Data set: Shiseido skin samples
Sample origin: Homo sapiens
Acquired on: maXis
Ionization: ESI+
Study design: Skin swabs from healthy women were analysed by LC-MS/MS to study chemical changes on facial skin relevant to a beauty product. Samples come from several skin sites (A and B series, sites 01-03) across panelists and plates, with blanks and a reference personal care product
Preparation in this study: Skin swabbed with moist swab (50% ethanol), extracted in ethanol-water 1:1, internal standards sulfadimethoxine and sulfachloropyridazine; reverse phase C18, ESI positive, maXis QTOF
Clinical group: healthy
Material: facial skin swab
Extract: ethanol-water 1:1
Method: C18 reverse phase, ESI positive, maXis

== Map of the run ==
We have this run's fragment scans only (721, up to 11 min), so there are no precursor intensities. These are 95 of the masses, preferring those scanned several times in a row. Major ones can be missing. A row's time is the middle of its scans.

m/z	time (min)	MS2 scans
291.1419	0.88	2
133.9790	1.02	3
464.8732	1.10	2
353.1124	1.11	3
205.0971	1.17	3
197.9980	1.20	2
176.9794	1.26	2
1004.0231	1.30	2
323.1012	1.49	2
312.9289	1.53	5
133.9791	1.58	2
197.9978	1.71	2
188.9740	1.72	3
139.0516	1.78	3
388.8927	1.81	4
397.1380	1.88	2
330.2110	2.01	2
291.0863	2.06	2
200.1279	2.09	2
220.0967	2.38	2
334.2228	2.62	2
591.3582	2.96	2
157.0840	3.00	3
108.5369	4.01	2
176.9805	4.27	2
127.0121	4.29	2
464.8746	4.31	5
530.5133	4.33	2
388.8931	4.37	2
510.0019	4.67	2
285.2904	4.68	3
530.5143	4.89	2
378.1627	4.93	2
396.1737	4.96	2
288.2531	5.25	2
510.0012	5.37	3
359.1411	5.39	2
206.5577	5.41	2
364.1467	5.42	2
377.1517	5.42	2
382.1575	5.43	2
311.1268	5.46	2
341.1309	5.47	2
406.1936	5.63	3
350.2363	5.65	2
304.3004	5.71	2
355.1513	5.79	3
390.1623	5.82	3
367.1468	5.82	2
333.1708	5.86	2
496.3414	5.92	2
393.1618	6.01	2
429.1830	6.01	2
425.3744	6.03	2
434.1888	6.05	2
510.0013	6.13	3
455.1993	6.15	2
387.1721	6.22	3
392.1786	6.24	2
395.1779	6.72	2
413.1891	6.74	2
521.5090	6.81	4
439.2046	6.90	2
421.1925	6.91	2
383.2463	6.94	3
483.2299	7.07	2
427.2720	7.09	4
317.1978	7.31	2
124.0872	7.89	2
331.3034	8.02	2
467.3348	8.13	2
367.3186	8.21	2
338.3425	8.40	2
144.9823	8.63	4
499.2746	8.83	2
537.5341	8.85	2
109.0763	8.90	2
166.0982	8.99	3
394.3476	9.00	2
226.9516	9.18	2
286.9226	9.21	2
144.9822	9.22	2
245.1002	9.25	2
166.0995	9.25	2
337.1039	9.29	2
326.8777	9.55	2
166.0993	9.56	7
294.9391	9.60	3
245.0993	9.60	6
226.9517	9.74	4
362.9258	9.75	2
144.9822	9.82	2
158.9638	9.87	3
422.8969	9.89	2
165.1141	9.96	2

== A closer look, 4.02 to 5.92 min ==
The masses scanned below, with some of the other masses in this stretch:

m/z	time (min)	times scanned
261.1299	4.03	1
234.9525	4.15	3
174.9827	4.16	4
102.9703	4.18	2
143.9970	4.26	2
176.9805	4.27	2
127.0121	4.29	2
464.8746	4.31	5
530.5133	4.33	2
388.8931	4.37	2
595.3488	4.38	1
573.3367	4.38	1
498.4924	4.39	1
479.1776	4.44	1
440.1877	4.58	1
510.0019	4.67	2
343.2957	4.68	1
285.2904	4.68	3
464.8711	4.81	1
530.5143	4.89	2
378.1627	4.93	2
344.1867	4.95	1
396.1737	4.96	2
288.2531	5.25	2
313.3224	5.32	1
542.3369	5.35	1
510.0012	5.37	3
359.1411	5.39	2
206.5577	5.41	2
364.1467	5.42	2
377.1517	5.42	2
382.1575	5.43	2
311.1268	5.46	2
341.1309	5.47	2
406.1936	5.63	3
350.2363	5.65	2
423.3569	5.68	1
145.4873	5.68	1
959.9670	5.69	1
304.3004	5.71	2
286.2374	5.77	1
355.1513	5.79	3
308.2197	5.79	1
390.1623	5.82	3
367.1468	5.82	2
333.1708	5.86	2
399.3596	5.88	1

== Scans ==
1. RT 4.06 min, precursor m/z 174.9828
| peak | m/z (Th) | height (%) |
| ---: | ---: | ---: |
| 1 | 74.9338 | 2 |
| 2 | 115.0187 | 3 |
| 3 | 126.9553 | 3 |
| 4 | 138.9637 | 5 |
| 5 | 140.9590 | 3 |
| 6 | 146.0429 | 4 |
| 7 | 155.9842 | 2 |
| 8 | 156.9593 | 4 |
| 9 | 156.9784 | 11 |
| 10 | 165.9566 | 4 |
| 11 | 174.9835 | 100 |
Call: Reads as inorganic or metal-containing ion. A better scan would help confirm this.

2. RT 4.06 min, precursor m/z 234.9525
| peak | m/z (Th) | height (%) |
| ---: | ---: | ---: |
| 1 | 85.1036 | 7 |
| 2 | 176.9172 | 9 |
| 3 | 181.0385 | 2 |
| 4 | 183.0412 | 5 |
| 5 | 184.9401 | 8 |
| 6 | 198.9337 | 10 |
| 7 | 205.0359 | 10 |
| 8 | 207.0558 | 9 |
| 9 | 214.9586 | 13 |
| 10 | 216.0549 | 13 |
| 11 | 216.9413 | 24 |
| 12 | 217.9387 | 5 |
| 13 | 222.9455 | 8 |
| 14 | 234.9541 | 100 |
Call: Reads as inorganic or metal-containing ion. A better scan would help confirm this.

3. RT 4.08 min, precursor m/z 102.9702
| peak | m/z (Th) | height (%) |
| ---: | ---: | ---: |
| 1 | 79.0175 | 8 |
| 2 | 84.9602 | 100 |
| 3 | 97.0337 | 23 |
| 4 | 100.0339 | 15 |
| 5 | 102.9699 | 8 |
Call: Reads as inorganic or metal-containing ion. A better scan would help confirm this.

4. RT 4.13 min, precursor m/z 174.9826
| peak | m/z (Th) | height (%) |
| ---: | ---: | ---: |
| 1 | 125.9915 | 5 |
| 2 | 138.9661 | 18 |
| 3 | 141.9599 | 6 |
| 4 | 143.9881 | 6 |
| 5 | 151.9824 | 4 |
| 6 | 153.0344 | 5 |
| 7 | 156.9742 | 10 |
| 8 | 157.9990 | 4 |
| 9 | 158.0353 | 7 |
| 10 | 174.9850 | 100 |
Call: Reads as inorganic or metal-containing ion. A better scan would help confirm this.

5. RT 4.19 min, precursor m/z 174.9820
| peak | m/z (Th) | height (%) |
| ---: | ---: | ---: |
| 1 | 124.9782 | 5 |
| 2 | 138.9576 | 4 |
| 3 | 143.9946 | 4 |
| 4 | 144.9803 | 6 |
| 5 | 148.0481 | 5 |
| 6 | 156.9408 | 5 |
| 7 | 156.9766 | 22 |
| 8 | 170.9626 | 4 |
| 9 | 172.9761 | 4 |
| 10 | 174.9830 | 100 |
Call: Reads as inorganic or metal-containing ion. A better scan would help confirm this.

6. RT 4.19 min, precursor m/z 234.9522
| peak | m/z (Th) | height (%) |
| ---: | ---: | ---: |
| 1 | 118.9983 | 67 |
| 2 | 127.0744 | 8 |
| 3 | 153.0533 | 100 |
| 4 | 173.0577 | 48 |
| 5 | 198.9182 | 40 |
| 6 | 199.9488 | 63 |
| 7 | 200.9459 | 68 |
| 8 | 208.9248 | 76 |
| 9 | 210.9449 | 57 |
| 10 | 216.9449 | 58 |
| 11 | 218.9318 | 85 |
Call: Reads as inorganic or metal-containing ion. A better scan would help confirm this.

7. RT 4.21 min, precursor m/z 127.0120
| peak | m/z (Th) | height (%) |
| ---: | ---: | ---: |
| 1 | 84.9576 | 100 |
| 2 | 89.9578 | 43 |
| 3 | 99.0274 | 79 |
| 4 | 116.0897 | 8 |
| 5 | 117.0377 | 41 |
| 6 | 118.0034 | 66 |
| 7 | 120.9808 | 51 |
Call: Reads as inorganic or metal-containing ion. A better scan would help confirm this.

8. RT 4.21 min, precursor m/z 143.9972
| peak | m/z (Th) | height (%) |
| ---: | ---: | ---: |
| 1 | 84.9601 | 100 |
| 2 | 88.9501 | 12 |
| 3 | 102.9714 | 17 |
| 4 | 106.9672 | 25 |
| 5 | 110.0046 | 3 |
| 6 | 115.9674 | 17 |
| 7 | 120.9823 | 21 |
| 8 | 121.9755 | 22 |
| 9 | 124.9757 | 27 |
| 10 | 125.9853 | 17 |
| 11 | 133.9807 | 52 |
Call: Reads as inorganic or metal-containing ion.

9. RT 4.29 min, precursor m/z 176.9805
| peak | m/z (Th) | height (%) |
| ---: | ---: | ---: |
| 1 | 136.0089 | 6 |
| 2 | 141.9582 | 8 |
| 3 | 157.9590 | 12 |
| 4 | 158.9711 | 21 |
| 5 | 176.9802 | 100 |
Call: Ion formula probably C6H2NaO5+. This ion alone may not settle the call.

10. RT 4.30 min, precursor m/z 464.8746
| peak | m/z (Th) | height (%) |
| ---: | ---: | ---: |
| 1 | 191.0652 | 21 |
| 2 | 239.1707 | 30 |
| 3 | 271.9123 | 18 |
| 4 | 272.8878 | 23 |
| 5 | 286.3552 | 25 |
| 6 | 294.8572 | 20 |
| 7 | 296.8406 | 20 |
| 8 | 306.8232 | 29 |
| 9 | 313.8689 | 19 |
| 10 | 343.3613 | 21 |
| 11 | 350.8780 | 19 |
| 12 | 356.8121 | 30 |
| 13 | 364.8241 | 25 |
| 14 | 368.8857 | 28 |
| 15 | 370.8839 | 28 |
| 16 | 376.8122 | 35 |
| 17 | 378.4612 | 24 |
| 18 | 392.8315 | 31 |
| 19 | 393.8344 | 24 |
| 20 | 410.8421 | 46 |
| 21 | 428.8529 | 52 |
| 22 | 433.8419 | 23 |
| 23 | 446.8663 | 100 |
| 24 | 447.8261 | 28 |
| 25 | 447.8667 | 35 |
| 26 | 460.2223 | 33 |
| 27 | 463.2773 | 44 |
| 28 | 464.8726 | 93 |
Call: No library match. No confident formula. Precursor loses H2O to 446.8663, 2 H2O to 428.8529, 3 H2O to 410.8421.

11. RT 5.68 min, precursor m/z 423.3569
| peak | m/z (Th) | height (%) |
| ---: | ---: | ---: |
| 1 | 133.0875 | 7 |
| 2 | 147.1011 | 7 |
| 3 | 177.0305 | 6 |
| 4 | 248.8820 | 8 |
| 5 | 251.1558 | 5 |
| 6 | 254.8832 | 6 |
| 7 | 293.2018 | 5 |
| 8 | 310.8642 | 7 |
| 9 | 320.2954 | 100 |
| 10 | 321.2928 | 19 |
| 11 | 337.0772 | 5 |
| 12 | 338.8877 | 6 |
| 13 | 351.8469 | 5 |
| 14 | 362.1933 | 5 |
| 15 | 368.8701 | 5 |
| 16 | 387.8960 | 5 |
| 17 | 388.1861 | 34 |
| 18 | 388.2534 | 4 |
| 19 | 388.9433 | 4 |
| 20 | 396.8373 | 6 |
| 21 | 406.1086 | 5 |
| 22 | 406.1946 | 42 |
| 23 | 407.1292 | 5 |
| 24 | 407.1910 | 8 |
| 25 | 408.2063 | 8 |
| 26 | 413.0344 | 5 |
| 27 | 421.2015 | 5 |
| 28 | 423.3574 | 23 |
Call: Ion formula probably C25H47N2O3+. A better scan would help confirm this.
Candidates for C25H46N2O3 [M+H]+, with the chance of each: CCCCCC=CCC=CCCCCCCCC(=O)NCCC[N+](C)(C)CC(=O)[O-], p=0.28; something else, p=0.72

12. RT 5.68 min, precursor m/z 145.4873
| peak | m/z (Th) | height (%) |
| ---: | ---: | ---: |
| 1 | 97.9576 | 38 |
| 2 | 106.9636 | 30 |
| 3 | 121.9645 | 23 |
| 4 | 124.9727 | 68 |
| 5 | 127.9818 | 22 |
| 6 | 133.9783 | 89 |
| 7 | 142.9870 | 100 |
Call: Reads as inorganic or metal-containing ion.

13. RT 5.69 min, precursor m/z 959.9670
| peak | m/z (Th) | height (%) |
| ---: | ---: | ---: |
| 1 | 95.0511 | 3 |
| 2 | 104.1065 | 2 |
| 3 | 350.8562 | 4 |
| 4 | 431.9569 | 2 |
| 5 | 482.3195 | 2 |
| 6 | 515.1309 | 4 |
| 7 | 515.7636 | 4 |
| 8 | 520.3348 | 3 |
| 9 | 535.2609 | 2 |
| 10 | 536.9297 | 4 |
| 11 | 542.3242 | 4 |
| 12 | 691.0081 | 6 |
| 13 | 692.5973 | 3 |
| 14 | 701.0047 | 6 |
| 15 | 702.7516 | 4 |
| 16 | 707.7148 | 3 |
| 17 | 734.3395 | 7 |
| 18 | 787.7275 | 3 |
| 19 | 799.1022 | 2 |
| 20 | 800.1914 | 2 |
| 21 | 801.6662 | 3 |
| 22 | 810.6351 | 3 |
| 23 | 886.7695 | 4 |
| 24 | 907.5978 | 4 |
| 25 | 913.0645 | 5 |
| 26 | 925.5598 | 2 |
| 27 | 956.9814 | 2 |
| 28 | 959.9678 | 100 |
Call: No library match. No confident formula.

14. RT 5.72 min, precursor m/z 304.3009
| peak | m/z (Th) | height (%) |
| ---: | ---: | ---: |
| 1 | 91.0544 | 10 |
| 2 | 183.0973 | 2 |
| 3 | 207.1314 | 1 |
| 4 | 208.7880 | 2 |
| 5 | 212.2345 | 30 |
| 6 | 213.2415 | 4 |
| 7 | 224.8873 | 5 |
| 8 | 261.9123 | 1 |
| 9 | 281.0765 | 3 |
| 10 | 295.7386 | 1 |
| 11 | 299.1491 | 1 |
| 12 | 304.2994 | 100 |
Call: The ion is C21H38N+. A better scan would help confirm this.

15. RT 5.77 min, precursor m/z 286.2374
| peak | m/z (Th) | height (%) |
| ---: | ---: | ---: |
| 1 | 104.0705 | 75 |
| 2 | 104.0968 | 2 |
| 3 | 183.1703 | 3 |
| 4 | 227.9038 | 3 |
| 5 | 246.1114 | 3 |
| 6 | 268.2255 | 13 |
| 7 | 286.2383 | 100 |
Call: C16H32NO3+; most likely C16H31NO3 as [M+H]+. No structure assigned. A better scan would help confirm this.
Candidates for C16H31NO3 [M+H]+, with the chance of each: 3-[dodecanoyl(methyl)amino]propanoic acid, CCCCCCCCCCCC(=O)N(C)CCC(=O)O, p=0.13; 3-(dodecanoylamino)-2-methylpropanoic acid, CCCCCCCCCCCC(=O)NCC(C)C(=O)O, p=0.08; something else, p=0.79

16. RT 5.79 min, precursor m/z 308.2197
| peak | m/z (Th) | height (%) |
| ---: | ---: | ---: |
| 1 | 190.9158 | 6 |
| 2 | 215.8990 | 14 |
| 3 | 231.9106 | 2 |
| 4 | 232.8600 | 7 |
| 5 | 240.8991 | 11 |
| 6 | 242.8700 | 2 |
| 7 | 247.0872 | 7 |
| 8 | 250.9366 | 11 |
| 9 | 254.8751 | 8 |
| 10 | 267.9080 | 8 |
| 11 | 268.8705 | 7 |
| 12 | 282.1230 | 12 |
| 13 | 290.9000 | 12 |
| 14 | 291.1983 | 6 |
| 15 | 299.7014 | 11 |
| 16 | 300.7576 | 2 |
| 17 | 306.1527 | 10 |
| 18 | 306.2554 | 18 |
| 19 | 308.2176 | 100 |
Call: Comes out with scan 15, and the two masses fit one molecule, C16H31NO3, as [M+H]+ there and [M+Na]+ here. That would make the ion C16H31NNaO3+.

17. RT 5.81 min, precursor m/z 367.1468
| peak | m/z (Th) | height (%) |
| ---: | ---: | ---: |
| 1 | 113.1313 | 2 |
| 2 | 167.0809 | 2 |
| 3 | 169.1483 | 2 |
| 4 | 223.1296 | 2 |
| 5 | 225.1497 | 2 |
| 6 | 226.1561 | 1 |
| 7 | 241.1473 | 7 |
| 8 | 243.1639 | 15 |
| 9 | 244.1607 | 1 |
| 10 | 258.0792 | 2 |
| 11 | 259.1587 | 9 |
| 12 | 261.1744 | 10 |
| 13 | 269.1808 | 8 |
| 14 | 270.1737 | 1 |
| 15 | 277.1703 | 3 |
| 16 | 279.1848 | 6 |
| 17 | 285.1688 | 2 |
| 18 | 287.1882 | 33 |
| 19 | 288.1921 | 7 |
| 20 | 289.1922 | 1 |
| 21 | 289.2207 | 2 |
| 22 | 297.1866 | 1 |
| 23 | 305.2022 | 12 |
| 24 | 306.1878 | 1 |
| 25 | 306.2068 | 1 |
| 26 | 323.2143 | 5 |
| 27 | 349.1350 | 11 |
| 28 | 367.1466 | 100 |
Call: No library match. No confident formula. Precursor loses H2O to 349.1350, SO3 to 287.1882.

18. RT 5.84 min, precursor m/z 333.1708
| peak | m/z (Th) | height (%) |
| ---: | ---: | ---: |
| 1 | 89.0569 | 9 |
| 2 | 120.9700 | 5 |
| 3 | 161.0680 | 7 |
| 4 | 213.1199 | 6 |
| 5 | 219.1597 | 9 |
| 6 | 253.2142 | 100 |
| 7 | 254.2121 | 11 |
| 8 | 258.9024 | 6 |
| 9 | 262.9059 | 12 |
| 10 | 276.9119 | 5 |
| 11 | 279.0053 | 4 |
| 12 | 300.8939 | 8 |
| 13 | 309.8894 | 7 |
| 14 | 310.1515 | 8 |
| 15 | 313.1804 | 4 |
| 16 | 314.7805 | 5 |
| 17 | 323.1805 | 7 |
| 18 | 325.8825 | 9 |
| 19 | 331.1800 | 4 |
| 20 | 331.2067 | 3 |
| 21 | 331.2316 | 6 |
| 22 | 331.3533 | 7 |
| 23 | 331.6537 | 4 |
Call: [M+Na]+ of C14H30O5S; a weak lead is C12-ae1s (tentative), CCCCCCCCCCCCOCCOS(=O)(=O)O or something close to it. A better scan would help confirm this.

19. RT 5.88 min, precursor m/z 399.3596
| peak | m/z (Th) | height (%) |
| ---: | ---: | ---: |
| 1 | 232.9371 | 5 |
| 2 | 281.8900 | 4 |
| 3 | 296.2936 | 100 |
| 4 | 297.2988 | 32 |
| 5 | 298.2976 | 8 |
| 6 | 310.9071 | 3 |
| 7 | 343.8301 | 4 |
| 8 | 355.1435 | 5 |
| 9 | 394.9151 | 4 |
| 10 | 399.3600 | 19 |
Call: Likely pendecamaine, CCCCCCCCCCCCCCCC(=O)NCCC[N+](C)(C)CC(=O)[O-] or a close isomer (C23H46N2O3, [M+H]+). A better scan would help confirm this.

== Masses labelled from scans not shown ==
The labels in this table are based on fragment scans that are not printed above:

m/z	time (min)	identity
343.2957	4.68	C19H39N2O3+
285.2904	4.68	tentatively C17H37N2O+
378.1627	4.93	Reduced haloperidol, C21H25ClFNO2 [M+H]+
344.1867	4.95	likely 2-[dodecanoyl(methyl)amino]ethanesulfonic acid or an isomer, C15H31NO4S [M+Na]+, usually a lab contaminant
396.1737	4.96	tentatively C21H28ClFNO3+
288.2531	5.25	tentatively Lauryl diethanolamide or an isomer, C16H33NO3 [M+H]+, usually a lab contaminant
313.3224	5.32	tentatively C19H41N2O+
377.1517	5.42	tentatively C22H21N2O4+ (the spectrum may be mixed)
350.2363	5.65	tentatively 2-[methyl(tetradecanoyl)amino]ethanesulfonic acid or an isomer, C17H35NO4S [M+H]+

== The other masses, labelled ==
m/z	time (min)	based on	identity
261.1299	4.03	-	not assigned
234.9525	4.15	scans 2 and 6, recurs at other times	probably an inorganic or metal-containing ion (perhaps background, or a peak's tail)
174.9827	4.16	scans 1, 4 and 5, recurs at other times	probably an inorganic or metal-containing ion (perhaps background, or a peak's tail)
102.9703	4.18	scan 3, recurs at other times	probably an inorganic or metal-containing ion (perhaps background, or a peak's tail)
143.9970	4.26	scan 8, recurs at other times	probably an inorganic or metal-containing ion (perhaps background, or a peak's tail)
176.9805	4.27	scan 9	tentatively C6H2NaO5+
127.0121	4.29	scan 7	probably an inorganic or metal-containing ion
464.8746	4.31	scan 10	not assigned
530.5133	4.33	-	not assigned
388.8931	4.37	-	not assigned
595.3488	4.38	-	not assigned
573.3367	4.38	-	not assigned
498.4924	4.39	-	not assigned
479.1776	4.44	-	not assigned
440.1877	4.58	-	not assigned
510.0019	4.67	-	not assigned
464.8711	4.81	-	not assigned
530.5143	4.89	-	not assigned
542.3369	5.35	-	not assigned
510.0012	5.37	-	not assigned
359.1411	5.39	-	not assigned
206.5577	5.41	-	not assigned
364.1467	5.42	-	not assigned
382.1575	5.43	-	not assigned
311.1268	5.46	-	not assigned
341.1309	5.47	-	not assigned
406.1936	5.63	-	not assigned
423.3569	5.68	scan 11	tentatively C25H47N2O3+
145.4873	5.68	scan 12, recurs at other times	probably an inorganic or metal-containing ion (perhaps background, or a peak's tail)
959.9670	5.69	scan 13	not assigned
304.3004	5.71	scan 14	probably C21H38N+
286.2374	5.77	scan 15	probably C16H31NO3 [M+H]+
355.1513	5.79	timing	probably [M+2Na-H]+ of the molecule that gives 333.1708 (tentatively C12-ae1s (tentative) or an isomer), usually a lab contaminant
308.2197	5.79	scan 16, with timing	probably [M+Na]+ of the molecule that gives 286.2374 (C16H31NO3)
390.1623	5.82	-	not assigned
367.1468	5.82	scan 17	not assigned
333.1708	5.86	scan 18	tentatively C12-ae1s (tentative) or an isomer, C14H30O5S [M+Na]+, usually a lab contaminant
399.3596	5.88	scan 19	likely pendecamaine or an isomer, C23H46N2O3 [M+H]+, usually a lab contaminant

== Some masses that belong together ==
- At 5.77 min, 2 masses probably come from one molecule, C16H31NO3: 286.2374 [M+H]+ and 308.2197 [M+Na]+.
- At 5.86 min, 2 masses probably come from one molecule, tentatively C12-ae1s (tentative) or an isomer (C14H30O5S), usually a lab contaminant: 333.1708 [M+Na]+ and 355.1513 [M+2Na-H]+.